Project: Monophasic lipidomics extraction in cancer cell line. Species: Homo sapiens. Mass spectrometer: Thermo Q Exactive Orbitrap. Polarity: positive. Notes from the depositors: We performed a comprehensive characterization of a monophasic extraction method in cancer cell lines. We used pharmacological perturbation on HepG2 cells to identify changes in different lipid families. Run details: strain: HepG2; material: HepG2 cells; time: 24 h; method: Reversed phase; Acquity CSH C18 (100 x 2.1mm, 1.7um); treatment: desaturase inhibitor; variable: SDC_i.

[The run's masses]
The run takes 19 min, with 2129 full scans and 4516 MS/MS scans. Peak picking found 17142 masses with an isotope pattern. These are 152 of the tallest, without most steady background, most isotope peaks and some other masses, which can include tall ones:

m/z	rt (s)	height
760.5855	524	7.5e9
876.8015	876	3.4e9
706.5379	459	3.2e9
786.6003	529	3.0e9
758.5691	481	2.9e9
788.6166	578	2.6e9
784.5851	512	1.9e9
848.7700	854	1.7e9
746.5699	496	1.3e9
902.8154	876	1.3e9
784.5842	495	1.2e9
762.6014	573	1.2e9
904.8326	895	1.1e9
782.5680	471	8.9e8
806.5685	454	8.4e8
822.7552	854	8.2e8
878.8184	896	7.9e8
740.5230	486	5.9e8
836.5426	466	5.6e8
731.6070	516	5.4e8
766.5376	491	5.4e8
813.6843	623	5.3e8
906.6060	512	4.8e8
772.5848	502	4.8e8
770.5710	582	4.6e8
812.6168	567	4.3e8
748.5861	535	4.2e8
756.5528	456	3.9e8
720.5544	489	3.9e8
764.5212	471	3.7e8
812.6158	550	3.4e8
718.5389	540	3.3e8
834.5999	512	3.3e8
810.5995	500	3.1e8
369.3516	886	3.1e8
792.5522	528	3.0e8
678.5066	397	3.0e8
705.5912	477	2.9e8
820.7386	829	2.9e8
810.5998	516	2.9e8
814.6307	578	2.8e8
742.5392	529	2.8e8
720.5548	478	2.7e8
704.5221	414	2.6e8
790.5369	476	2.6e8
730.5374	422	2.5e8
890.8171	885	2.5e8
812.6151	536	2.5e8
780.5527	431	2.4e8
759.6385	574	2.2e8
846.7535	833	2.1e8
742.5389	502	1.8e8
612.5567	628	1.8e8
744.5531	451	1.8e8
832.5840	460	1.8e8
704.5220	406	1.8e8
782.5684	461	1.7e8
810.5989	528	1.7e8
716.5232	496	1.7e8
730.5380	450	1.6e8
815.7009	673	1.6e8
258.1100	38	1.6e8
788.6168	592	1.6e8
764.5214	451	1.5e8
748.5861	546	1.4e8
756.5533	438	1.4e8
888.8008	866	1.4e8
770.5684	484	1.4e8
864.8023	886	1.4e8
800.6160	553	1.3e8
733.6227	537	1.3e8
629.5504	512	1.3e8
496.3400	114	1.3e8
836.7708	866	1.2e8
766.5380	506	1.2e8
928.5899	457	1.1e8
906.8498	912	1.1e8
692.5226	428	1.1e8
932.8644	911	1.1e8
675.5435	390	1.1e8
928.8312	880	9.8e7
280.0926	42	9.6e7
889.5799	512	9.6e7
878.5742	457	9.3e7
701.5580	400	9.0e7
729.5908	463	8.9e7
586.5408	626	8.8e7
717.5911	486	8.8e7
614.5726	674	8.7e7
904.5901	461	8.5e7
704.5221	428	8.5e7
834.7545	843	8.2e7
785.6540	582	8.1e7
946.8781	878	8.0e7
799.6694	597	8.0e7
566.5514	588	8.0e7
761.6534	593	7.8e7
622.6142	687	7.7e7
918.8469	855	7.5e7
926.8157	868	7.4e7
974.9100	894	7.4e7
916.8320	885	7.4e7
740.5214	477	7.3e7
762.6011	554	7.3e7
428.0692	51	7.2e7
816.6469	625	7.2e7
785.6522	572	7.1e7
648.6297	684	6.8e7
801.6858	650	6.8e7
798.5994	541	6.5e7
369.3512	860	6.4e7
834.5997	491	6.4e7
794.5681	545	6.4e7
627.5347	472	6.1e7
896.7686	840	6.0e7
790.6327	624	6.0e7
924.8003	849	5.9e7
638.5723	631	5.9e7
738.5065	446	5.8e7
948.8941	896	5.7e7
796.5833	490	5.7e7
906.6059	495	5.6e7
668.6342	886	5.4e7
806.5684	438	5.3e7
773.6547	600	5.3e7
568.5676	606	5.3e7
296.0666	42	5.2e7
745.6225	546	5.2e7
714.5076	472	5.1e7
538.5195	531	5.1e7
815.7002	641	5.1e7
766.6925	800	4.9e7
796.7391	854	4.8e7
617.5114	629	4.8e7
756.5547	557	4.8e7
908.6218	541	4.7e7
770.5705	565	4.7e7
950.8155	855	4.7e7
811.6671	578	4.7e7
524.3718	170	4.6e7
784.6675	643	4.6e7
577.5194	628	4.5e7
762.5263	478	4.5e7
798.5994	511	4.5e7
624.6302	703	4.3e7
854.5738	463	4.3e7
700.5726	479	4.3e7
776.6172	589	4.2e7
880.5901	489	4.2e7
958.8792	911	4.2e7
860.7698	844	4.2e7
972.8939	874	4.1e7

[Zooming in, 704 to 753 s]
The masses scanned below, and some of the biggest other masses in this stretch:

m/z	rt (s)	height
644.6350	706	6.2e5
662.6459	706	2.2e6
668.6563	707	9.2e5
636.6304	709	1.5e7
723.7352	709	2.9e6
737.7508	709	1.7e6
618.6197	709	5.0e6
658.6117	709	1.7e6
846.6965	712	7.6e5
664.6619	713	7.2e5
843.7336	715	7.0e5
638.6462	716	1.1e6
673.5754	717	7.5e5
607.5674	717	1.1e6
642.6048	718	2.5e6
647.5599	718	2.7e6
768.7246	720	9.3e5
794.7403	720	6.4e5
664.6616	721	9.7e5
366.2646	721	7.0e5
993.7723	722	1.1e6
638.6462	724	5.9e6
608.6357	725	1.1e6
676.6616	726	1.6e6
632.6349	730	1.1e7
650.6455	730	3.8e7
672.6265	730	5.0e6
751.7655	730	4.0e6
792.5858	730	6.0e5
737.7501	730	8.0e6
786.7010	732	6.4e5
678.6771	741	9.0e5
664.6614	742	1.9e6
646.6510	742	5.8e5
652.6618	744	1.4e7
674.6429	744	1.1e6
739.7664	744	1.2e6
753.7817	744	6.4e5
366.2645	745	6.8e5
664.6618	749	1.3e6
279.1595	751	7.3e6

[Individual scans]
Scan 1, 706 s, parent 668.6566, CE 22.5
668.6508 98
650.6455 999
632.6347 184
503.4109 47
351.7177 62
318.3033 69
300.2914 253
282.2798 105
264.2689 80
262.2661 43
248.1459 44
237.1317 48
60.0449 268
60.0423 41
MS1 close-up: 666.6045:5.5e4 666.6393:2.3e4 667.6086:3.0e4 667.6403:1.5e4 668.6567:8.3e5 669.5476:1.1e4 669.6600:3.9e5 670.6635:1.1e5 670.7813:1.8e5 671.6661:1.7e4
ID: A weak lead: Cer 42:0;O3, C42H85NO4, [M+H]+. Estimated probability 0.64.
Annotated peaks:
- 60.0449 = C2H6NO+
- 264.2689 = C18H34N+
- 282.2798 = C18H36NO+
- 632.6347 = C42H82NO2+ (2 H2O lost)
- 650.6455 = C42H84NO3+ (H2O lost)
- 668.6508 = C42H86NO4+ (precursor)

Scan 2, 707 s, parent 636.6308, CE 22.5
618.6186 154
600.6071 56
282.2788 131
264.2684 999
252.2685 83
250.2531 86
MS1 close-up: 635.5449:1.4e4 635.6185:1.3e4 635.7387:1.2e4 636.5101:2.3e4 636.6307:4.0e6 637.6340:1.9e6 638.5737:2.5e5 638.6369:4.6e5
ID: Cer 18:1;O2/23:0, C41H81NO3, [M+H]+; ceramide by its class-specific fragments.
Annotated peaks:
- 250.2531 = C17H32N+
- 252.2685 = C17H34N+
- 264.2684 = C18H34N+
- 282.2788 = C18H36NO+
- 600.6071 = C41H78NO+ (2 H2O lost)
- 618.6186 = C41H80NO2+ (H2O lost)

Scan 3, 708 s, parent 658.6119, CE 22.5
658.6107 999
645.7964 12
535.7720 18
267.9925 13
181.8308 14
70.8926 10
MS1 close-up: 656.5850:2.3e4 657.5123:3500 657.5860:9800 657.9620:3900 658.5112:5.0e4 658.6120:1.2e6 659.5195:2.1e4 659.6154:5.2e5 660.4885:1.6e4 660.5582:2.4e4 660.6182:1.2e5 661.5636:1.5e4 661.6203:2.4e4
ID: Appears at about the same time as scan 2, and together they fit one molecule, C41H81NO3, as [M+H]+ there and [M+Na]+ here. So this ion is probably C41H81NNaO3+.

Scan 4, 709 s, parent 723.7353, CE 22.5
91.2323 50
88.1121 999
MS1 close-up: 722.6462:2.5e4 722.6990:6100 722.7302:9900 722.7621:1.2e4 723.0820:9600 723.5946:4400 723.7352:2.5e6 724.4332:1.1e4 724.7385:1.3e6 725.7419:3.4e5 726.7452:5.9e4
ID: Ion formula probably C46H95N2O3+. This ion alone may not settle the call. Estimated probability 0.54.
Annotated peaks:
- 88.1121 = C5H14N+

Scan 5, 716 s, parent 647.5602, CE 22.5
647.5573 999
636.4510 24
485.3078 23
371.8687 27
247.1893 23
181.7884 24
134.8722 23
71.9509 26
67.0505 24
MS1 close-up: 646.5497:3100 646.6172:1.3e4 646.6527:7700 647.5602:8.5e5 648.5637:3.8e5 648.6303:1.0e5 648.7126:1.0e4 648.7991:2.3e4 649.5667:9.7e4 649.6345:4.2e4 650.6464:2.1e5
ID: The ion is C39H76NaO5+. This ion alone may not settle the call.

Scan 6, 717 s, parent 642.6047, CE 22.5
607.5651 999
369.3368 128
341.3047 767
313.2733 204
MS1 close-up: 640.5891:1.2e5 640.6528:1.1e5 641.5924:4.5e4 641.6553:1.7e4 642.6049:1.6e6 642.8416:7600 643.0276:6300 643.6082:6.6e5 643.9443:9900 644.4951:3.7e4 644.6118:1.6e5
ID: Level 3: DG 18:0_18:0 | C39H76O5 | [M+NH4]+.
Annotated peaks:
- 313.2733 = C19H37O3+
- 341.3047 = C21H41O3+
- 369.3368 = C23H45O3+
- 607.5651 = C39H75O4+ (H2O + NH3 lost)

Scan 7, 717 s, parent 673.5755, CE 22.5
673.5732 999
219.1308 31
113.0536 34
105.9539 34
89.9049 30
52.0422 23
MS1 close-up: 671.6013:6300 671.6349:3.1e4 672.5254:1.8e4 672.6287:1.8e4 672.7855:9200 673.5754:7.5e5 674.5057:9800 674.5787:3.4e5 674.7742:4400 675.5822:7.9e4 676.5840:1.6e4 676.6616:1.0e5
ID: The ion is C41H78NaO5+. This ion alone may not settle the call.

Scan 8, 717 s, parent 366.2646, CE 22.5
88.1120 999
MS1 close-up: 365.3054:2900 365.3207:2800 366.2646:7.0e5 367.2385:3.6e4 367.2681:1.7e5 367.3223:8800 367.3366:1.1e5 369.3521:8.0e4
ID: Small ions: 88.1120 C5H14N+. Ranked ion formulas (unconfirmed): C21H36NO4+ 0.79. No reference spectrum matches.

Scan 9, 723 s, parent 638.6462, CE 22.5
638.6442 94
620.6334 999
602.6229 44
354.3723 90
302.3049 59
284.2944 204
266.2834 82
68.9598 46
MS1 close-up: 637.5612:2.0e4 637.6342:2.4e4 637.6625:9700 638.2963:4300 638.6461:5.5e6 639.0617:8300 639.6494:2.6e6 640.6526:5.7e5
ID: Probably Cer 41:0;O2, C41H83NO3, as [M+H]+. Estimated probability 0.82.
Annotated peaks:
- 266.2834 = C18H36N+
- 284.2944 = C18H38NO+
- 302.3049 = C18H40NO2+
- 354.3723 = C23H48NO+
- 602.6229 = C41H80NO+ (2 H2O lost)
- 620.6334 = C41H82NO2+ (H2O lost)
- 638.6442 = C41H84NO3+ (precursor)

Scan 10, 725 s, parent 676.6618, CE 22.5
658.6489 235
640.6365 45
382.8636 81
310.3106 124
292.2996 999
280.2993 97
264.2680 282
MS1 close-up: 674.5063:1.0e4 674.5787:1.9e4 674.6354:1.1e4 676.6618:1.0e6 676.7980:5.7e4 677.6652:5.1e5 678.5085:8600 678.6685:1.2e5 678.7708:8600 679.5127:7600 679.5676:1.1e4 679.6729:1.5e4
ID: A weak lead: Cer 44:2;O2, C44H85NO3, [M+H]+. Estimated probability 0.66.
Annotated peaks:
- 264.2680 = C18H34N+
- 280.2993 = C19H38N+
- 292.2996 = C20H38N+
- 310.3106 = C20H40NO+
- 640.6365 = C44H82NO+ (2 H2O lost)
- 658.6489 = C44H84NO2+ (H2O lost)

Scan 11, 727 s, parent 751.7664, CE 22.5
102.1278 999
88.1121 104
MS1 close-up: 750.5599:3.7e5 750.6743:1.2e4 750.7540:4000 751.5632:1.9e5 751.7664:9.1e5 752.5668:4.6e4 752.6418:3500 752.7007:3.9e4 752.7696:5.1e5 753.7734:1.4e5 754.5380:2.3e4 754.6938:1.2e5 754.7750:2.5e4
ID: Small ions: 102.1278 C6H16N+, 88.1121 C5H14N+. Ranked ion formulas (unconfirmed): C48H99N2O3+ 0.37. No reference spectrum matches.

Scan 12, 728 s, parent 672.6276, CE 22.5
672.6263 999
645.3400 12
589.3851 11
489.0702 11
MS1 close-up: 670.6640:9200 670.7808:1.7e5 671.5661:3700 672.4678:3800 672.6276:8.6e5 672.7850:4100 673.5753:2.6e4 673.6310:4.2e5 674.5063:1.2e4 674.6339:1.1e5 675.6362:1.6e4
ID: The ion is C42H83NNaO3+. This ion alone may not settle the call.

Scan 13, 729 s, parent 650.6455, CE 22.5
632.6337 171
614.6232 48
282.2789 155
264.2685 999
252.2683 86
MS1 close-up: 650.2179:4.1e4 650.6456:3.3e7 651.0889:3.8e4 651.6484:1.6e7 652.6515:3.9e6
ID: [M+H]+ of Cer 18:1;O2/24:0, C42H83NO3 (rule-based lipid annotation).
Annotated peaks:
- 252.2683 = C17H34N+
- 264.2685 = C18H34N+
- 282.2789 = C18H36NO+
- 614.6232 = C42H80NO+ (2 H2O lost)
- 632.6337 = C42H82NO2+ (H2O lost)

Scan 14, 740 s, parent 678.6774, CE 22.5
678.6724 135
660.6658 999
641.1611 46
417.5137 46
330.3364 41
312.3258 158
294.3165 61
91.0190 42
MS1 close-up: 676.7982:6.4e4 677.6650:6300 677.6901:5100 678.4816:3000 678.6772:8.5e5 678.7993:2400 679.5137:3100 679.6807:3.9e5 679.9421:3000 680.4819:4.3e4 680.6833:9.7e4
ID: A weak lead: Cer 44:1;O2, C44H87NO3, [M+H]+. Estimated probability 0.58.
Annotated peaks:
- 294.3165 = C20H40N+
- 312.3258 = C20H42NO+
- 330.3364 = C20H44NO2+
- 660.6658 = C44H86NO2+ (H2O lost)
- 678.6724 = C44H88NO3+ (precursor)

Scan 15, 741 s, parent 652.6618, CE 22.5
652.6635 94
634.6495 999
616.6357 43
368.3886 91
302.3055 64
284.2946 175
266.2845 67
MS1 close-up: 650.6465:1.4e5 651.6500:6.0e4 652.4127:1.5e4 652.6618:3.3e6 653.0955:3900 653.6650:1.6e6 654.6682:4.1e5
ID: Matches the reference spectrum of Cer 42:0;O2: C42H85NO3, ion [M+H]+.
Annotated peaks:
- 266.2845 = C18H36N+
- 284.2946 = C18H38NO+
- 302.3055 = C18H40NO2+
- 368.3886 = C24H50NO+
- 616.6357 = C42H82NO+ (2 H2O lost)
- 634.6495 = C42H84NO2+ (H2O lost)
- 652.6635 = C42H86NO3+ (precursor)

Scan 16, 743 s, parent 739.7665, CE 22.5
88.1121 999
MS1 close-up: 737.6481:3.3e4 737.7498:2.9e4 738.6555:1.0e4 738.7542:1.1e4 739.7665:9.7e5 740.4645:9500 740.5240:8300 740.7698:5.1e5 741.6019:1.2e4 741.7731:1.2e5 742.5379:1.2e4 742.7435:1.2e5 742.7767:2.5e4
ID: Small ions: 88.1121 C5H14N+. Ranked ion formulas (unconfirmed): C47H99N2O3+ 0.15. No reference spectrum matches.

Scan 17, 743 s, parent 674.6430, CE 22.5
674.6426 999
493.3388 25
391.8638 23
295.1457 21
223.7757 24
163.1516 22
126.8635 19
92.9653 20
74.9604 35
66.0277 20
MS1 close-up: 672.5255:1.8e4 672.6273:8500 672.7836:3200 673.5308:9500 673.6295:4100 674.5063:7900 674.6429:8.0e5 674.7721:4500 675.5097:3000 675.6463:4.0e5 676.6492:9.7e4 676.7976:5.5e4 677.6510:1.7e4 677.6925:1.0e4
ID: Comes out with scan 15, and the two masses fit one molecule, C42H85NO3, as [M+H]+ there and [M+Na]+ here. So this ion is probably C42H85NNaO3+.

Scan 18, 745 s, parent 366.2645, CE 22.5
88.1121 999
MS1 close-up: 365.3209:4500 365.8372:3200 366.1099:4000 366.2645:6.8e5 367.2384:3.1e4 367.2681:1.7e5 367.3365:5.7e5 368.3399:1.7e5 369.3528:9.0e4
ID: The ion is C21H36NO4+. A better scan would help confirm this. Estimated probability 0.90.
Annotated peaks:
- 88.1121 = C5H14N+

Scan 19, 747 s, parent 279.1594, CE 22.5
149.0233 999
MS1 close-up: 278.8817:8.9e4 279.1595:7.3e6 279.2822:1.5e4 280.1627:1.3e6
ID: Ion C16H23O4+, likely [M+H]+ of C16H22O4; structure open. Estimated probability 0.73. Class: Benzene and substituted derivatives.
Structure candidates for C16H22O4 [M+H]+, most likely first:
- Dibutyl phthalate, CCCCOC(=O)c1ccccc1C(=O)OCCCC 0.44
- Diisobutyl phthalate, CC(C)COC(=O)c1ccccc1C(=O)OCC(C)C 0.07
- Butyl isobutyl phthalate, CCCCOC(=O)c1ccccc1C(=O)OCC(C)C 0.06
- Octyl hydrogen phthalate, CCCCCCCCOC(=O)c1ccccc1C(=O)O 0.04
- other 0.39
Annotated peaks:
- 149.0233 = C8H5O3+ (C8H18O lost)

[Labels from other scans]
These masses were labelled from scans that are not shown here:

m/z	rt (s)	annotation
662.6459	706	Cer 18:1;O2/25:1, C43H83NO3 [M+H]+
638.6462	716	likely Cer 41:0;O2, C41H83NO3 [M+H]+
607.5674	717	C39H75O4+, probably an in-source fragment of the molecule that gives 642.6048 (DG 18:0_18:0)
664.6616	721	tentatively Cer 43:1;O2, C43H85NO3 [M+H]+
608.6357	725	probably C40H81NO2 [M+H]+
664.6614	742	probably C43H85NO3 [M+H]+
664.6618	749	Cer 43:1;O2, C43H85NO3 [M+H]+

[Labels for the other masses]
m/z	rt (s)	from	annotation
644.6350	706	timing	probably [M+H-H2O]+ of the molecule that gives 662.6459 (Cer 18:1;O2/25:1)
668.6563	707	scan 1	tentatively Cer 42:0;O3, C42H85NO4 [M+H]+
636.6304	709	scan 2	Cer 18:1;O2/23:0, C41H81NO3 [M+H]+
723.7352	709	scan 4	tentatively C46H95N2O3+
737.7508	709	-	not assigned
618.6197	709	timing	probably [M+H-H2O]+ of the molecule that gives 636.6304 (Cer 18:1;O2/23:0)
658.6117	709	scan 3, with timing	probably [M+Na]+ of the molecule that gives 636.6304 (Cer 18:1;O2/23:0)
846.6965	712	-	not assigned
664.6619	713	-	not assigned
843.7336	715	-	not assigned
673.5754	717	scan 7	probably C41H78NaO5+
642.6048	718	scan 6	DG 18:0_18:0, C39H76O5 [M+NH4]+
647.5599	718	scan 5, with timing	probably [M+Na]+ of the molecule that gives 642.6048 (DG 18:0_18:0)
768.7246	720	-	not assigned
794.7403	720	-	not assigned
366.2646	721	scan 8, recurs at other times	not assigned (perhaps background, or a peak's tail)
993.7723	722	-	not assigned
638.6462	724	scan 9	likely Cer 41:0;O2, C41H83NO3 [M+H]+
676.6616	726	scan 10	tentatively Cer 44:2;O2, C44H85NO3 [M+H]+
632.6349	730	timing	probably [M+H-H2O]+ of the molecule that gives 650.6455 (Cer 18:1;O2/24:0)
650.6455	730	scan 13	Cer 18:1;O2/24:0, C42H83NO3 [M+H]+
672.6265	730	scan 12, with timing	probably [M+Na]+ of the molecule that gives 650.6455 (Cer 18:1;O2/24:0)
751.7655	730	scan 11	not assigned
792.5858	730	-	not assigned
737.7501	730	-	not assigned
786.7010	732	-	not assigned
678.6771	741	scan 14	tentatively Cer 44:1;O2, C44H87NO3 [M+H]+
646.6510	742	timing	probably [M+H-H2O]+ of the molecule that gives 664.6614 (C43H85NO3)
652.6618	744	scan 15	putatively Cer 42:0;O2, C42H85NO3 [M+H]+
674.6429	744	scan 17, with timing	probably [M+Na]+ of the molecule that gives 652.6618 (putatively Cer 42:0;O2)
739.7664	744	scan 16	not assigned
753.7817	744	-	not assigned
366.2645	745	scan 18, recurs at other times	probably C21H36NO4+ (perhaps background, or a peak's tail)
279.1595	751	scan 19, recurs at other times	probably C16H22O4 [M+H]+ (perhaps background, or a peak's tail)

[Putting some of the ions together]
- At 706 s, 2 masses probably come from one molecule, Cer 18:1;O2/25:1 (C43H83NO3): 662.6459 [M+H]+ and 644.6350 [M+H-H2O]+.
- At 709 s, 3 masses probably come from one molecule, Cer 18:1;O2/23:0 (C41H81NO3): 636.6304 [M+H]+, 658.6117 [M+Na]+ and 618.6197 [M+H-H2O]+.
- At 718 s, 3 masses probably come from one molecule, DG 18:0_18:0 (C39H76O5): 642.6048 [M+NH4]+, 647.5599 [M+Na]+ and 607.5674 fragment.
- At 730 s, 3 masses probably come from one molecule, Cer 18:1;O2/24:0 (C42H83NO3): 650.6455 [M+H]+, 672.6265 [M+Na]+ and 632.6349 [M+H-H2O]+.
- At 742 s, 2 masses probably come from one molecule, C43H85NO3: 664.6614 [M+H]+ and 646.6510 [M+H-H2O]+.
- At 744 s, 2 masses probably come from one molecule, putatively Cer 42:0;O2 (C42H85NO3): 652.6618 [M+H]+ and 674.6429 [M+Na]+.